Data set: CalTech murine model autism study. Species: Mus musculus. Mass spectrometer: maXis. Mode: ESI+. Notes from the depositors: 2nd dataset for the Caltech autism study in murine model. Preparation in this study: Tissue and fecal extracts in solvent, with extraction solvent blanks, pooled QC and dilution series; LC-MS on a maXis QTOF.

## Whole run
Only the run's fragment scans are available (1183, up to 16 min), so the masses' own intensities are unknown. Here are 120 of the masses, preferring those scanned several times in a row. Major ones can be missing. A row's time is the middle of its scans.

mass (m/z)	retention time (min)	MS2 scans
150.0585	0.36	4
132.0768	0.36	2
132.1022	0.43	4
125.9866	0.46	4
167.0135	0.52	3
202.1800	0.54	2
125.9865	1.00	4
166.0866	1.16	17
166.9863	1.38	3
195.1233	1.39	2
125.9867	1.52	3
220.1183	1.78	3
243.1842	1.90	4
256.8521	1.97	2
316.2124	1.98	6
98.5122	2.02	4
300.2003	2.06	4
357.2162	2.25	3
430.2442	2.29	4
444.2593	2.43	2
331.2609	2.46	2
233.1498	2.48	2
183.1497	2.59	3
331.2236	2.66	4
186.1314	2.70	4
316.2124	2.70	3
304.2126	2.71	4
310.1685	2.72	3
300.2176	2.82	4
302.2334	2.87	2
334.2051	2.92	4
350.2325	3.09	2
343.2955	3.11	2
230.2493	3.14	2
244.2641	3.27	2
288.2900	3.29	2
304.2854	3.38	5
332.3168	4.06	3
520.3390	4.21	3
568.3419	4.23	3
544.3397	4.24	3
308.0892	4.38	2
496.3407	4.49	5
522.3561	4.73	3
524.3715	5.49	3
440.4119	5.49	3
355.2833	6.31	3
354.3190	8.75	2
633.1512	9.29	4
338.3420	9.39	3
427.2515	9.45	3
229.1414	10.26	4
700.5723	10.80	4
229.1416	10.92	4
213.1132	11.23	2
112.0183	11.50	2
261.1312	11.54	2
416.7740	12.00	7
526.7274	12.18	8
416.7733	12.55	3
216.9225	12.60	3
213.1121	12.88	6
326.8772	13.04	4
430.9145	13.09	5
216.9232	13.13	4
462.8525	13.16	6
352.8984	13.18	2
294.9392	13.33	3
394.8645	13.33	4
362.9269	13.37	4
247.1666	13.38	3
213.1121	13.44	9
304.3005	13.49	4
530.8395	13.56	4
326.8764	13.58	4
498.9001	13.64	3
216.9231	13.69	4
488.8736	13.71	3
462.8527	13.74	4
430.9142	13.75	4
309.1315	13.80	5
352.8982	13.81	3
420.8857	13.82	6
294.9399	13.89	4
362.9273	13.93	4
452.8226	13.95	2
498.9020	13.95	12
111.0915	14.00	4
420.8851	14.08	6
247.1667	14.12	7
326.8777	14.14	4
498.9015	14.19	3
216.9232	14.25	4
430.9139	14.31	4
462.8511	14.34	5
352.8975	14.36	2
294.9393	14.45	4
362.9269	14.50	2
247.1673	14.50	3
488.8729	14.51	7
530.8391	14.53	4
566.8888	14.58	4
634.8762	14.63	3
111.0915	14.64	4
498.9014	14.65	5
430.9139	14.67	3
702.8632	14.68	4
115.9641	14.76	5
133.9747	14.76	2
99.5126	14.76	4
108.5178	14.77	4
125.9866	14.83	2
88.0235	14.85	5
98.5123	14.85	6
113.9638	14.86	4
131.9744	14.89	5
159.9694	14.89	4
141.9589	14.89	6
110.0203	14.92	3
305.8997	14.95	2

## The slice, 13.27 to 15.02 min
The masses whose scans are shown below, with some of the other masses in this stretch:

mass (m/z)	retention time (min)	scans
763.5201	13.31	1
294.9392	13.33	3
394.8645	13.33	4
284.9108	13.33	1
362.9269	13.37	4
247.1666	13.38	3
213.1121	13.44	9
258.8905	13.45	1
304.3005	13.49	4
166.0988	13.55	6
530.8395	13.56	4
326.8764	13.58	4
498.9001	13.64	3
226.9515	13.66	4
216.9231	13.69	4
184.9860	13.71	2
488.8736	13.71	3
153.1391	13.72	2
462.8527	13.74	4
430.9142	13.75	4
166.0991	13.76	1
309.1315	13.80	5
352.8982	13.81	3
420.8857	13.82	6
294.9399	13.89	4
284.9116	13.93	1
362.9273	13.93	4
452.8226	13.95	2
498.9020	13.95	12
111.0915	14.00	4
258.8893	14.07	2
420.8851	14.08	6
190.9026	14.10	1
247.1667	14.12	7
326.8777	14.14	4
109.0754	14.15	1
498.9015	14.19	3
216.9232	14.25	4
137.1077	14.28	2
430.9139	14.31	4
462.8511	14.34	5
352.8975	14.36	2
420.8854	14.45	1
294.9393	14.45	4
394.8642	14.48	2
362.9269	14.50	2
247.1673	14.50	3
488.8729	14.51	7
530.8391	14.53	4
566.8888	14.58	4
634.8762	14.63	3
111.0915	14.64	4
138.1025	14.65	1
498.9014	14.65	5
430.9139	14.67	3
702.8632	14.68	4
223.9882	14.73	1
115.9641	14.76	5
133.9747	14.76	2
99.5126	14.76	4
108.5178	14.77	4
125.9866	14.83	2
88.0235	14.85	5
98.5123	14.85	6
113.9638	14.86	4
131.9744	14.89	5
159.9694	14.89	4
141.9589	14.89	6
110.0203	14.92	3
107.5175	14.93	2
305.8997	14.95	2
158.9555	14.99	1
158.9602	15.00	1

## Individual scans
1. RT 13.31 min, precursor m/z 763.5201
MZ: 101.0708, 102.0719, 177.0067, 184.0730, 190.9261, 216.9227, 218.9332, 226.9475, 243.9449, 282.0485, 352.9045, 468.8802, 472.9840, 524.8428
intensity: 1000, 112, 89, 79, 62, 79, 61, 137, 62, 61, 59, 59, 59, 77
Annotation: Tentative composition C42H77NaO8P+. Another ion of the same compound would help confirm this. Much of the strong signal is not assigned to this ion.

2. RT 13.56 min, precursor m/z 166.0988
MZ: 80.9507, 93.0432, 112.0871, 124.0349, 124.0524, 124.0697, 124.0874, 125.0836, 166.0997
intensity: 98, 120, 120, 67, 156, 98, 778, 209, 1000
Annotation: Neutral losses: C2H2O to 124.0874, C3H6 to 124.0524.

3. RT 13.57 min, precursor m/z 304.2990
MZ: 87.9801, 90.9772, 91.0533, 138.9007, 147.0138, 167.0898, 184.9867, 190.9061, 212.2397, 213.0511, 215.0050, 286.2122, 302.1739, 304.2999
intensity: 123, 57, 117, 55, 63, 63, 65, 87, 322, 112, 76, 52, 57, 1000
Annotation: Ion formula C21H38N+; adduct and structure open.

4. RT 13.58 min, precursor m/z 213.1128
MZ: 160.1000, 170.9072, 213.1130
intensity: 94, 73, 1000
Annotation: Tentatively Cc1cc2ncccc2c2nc(N)n(C)c12 (C12H12N4, [M+H]+). A better scan would help confirm this. Confidence 0.65.
Ranked candidates for C12H12N4 [M+H]+:
Cc1cc2ncccc2c2nc(N)n(C)c12, p=65%
none of these, p=35%

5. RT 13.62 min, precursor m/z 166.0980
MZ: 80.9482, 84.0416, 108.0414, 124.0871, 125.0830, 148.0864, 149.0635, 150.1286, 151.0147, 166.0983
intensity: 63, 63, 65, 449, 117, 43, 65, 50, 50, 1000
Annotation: Ion C8H12N3O+, likely [M+H]+ of C8H11N3O; structure open. A better scan would help confirm this. Confidence 0.85.
Annotated peaks:
166.0983 C8H12N3O+ (precursor)
148.0864 C8H10N3+
124.0871 C6H10N3+
Ranked candidates for C8H11N3O [M+H]+:
N-(4,6-dimethylpyrimidin-2-yl)acetamide, CC(=O)Nc1nc(C)cc(C)n1, p=28%
N-(2,4-diaminophenyl)acetamide, CC(=O)Nc1ccc(N)cc1N, p=4%
none of these, p=68%

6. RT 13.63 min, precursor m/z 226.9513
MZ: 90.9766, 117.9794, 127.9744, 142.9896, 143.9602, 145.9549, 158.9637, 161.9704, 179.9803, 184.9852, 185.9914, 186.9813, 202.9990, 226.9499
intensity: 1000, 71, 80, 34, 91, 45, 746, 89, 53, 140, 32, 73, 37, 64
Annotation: Likely salt cluster ion. Confidence 0.80.

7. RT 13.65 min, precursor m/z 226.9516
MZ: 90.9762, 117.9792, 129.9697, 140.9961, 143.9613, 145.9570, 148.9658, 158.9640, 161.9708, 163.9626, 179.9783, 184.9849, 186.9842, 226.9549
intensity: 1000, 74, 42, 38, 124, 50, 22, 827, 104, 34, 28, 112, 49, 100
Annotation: Likely salt cluster ion. Confidence 0.80.

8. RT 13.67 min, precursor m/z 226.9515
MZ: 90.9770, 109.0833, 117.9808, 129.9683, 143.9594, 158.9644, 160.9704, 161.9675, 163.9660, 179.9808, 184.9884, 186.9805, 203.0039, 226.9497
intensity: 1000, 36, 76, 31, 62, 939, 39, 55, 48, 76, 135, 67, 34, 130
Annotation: Likely salt cluster ion. Confidence 0.80.

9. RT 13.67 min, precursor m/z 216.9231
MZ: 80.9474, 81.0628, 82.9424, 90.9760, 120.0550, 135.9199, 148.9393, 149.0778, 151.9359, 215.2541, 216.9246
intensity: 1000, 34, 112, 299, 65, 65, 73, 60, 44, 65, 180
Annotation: Probably not a sample metabolite as such: salt cluster ion, C2O2ClF3Na3+. Confidence 0.97.

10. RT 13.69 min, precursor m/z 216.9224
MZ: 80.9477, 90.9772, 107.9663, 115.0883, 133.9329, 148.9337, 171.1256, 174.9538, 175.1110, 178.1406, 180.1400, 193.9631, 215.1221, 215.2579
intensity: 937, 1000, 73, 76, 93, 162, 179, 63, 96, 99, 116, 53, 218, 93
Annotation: Likely inorganic or metal-containing ion. Confidence 0.80.

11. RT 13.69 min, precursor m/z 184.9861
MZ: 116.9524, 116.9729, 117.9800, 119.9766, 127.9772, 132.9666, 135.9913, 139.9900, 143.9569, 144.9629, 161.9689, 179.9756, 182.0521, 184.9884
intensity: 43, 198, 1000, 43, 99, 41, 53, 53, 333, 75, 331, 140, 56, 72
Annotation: Likely inorganic or metal-containing ion. Confidence 0.80.

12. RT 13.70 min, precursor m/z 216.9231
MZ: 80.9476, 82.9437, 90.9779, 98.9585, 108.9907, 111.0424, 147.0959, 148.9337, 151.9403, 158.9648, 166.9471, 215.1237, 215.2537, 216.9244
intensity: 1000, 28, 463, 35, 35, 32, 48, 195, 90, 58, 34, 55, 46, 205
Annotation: Probably not a sample metabolite as such: salt cluster ion, C2H2O4ClNa4+. Confidence 0.97.

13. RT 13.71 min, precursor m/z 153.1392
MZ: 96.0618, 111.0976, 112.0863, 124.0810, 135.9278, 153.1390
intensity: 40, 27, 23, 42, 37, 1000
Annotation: Tentative composition C9H17N2+. A better scan would help confirm this.

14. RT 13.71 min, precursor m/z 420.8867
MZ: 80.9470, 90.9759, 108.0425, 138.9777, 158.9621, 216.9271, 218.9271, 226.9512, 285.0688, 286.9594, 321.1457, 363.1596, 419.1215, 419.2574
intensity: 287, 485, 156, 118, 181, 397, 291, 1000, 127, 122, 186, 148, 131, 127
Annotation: Likely inorganic or metal-containing ion. A better scan would help confirm this. Confidence 0.67.

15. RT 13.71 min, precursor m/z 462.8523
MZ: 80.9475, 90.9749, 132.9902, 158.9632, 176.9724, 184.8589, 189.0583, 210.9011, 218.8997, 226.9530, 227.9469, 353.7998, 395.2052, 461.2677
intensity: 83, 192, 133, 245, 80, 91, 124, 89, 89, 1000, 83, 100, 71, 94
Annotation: Likely inorganic or metal-containing ion. A better scan would help confirm this. Confidence 0.78.

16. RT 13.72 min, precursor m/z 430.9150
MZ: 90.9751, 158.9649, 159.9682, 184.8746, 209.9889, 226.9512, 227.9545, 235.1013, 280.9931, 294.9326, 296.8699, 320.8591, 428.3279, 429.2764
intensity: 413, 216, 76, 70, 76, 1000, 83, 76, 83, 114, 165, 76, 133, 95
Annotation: Likely salt cluster ion. Confidence 0.80.

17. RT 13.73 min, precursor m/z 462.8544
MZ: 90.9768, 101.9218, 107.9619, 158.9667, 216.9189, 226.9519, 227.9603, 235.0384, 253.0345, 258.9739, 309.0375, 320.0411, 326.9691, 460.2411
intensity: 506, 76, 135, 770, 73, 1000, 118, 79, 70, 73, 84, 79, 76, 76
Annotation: Likely inorganic or metal-containing ion. A better scan would help confirm this. Confidence 0.78.

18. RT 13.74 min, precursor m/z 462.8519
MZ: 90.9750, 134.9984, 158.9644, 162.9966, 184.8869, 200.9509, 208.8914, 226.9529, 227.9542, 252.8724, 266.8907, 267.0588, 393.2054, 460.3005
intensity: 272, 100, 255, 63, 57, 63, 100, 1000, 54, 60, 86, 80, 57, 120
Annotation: Likely inorganic or metal-containing ion. Confidence 0.80.

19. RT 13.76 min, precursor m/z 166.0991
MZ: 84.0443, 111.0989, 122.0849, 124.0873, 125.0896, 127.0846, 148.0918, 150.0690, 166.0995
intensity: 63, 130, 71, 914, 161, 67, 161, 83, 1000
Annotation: Neutral losses: C2H2O to 124.0873.

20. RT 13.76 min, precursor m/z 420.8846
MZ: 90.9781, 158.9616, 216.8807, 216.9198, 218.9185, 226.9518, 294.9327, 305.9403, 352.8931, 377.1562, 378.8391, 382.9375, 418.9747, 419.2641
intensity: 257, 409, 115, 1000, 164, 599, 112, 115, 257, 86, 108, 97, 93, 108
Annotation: Likely inorganic or metal-containing ion. A better scan would help confirm this. Confidence 0.76.

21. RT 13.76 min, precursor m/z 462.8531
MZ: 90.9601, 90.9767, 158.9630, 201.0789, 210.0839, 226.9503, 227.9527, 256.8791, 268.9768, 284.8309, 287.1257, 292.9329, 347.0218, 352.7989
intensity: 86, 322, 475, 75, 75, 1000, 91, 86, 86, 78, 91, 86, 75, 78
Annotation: Likely inorganic or metal-containing ion. A better scan would help confirm this. Confidence 0.78.

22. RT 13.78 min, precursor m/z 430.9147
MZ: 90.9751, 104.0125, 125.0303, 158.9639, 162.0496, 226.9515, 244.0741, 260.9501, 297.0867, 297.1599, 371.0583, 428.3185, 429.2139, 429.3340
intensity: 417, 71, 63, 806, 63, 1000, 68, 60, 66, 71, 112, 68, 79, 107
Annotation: Likely salt cluster ion. Confidence 0.80.

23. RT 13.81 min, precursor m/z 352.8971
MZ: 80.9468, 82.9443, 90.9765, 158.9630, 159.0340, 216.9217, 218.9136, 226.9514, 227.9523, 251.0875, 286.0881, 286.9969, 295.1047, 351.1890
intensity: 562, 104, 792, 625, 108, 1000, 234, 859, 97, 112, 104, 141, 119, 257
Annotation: Likely inorganic or metal-containing ion. Confidence 0.80.

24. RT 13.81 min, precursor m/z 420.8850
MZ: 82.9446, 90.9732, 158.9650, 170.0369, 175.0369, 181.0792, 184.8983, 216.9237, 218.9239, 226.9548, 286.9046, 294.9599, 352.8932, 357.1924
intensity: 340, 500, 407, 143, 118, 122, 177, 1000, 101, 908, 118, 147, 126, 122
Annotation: Likely inorganic or metal-containing ion. Confidence 0.80.

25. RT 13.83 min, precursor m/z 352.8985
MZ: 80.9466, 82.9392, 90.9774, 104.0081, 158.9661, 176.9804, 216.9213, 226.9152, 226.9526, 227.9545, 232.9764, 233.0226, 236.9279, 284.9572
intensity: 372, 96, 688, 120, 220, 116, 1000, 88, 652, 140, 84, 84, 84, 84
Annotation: Likely inorganic or metal-containing ion. Confidence 0.80.

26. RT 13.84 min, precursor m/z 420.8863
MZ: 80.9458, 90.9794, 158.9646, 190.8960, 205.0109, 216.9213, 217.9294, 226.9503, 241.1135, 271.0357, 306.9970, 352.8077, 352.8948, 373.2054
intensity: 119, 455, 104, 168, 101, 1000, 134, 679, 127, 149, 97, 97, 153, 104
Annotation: Likely inorganic or metal-containing ion. A better scan would help confirm this. Confidence 0.69.

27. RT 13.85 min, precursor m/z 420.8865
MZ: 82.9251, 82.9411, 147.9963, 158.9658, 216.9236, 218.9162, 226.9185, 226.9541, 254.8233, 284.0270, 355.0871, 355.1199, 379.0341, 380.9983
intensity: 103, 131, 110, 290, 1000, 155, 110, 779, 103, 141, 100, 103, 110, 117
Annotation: Likely inorganic or metal-containing ion. A better scan would help confirm this. Confidence 0.70.

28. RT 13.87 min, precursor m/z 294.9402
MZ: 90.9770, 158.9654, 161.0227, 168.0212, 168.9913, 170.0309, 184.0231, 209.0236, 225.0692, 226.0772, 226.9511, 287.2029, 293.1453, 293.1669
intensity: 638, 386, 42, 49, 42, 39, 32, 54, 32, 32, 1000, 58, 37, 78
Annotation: Likely salt cluster ion. Confidence 0.97.

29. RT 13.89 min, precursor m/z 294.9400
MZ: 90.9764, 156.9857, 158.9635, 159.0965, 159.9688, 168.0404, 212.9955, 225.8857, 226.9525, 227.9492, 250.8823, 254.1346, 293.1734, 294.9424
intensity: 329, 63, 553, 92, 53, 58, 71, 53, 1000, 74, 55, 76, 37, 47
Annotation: Likely salt cluster ion. Confidence 0.97.

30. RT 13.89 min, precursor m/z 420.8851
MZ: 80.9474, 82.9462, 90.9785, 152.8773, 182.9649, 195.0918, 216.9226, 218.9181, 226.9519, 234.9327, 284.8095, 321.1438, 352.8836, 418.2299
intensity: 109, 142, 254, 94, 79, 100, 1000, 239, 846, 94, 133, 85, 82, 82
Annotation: Likely inorganic or metal-containing ion. A better scan would help confirm this. Confidence 0.71.

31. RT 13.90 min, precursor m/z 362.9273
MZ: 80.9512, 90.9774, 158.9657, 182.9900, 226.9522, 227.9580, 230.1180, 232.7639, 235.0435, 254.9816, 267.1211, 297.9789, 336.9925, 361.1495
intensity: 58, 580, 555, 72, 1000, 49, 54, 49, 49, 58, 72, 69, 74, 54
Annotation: Likely salt cluster ion. Confidence 0.80.

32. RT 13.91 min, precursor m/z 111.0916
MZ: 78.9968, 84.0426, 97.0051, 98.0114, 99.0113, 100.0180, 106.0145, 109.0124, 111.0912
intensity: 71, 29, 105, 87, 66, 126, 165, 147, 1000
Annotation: Tentative composition C6H11N2+.

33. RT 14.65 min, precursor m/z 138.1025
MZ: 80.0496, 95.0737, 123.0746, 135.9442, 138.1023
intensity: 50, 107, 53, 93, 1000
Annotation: Ion C7H12N3+, likely [M+H]+ of C7H11N3; structure open. Confidence 0.93.
Annotated peaks:
138.1023 C7H12N3+ (precursor)
80.0496 C5H6N+
Ranked candidates for C7H11N3 [M+H]+:
2,4,6-triaminotoluene, Cc1c(N)cc(N)cc1N, p=37%
3,4-dihydropyridin-6-ylmethyl(methyl)diazene, CN=NCC1=CCCC=N1, p=7%
none of these, p=56%

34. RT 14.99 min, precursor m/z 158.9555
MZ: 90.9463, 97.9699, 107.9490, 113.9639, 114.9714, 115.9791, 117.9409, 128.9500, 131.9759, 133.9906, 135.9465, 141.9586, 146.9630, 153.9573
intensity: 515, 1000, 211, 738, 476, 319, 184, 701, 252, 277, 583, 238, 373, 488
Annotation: Likely inorganic or metal-containing ion. Confidence 0.80.

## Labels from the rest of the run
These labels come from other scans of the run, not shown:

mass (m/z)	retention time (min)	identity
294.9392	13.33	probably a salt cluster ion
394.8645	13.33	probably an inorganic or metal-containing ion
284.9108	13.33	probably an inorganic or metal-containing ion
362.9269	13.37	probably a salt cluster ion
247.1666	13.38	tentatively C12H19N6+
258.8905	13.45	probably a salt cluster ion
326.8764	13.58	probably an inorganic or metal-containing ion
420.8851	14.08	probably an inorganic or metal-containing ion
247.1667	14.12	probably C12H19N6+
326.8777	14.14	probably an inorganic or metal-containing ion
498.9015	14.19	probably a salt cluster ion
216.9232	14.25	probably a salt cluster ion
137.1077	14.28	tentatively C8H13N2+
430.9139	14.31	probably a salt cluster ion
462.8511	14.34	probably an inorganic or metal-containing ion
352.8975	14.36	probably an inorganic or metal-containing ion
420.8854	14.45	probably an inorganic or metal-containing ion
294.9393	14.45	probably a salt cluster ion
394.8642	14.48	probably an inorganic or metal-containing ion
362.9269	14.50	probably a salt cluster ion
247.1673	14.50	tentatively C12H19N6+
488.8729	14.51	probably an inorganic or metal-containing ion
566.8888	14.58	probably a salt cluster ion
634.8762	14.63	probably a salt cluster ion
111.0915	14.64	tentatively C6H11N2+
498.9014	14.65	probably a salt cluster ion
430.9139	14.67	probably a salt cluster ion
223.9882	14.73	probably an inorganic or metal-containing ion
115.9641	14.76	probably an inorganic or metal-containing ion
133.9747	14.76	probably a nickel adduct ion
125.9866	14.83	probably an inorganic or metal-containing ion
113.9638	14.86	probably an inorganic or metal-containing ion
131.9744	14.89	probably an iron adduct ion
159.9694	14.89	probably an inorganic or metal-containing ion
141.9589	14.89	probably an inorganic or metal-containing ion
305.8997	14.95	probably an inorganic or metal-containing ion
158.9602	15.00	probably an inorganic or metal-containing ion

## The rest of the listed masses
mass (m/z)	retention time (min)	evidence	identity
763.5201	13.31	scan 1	tentatively C42H77NaO8P+ (the spectrum may be mixed)
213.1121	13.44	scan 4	tentatively Cc1cc2ncccc2c2nc(N)n(C)c12, C12H12N4 [M+H]+
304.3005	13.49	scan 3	probably C21H38N+
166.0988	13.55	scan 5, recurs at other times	probably C8H11N3O [M+H]+ (perhaps background, or a peak's tail)
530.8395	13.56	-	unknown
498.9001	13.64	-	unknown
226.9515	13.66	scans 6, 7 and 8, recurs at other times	probably a salt cluster ion (perhaps background, or a peak's tail)
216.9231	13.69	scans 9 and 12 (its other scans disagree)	probably a salt cluster ion
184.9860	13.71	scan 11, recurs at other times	probably an inorganic or metal-containing ion (perhaps background, or a peak's tail)
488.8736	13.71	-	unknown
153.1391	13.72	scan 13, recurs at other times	tentatively C9H17N2+ (perhaps background, or a peak's tail)
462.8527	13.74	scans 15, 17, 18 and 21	probably an inorganic or metal-containing ion
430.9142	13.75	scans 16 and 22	probably a salt cluster ion
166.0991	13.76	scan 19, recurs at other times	unknown (perhaps background, or a peak's tail)
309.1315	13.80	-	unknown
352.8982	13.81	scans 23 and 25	probably an inorganic or metal-containing ion
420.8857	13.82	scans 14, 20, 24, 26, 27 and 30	probably an inorganic or metal-containing ion
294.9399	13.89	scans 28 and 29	probably a salt cluster ion
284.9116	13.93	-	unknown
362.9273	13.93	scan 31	probably a salt cluster ion
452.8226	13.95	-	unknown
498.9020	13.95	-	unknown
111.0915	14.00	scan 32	tentatively C6H11N2+
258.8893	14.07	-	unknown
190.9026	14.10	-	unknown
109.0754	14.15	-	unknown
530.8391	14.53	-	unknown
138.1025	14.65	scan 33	probably C7H11N3 [M+H]+
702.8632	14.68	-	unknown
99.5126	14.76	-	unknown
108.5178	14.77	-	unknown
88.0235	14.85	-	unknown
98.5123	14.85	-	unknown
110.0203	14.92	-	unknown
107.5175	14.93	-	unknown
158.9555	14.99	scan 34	probably an inorganic or metal-containing ion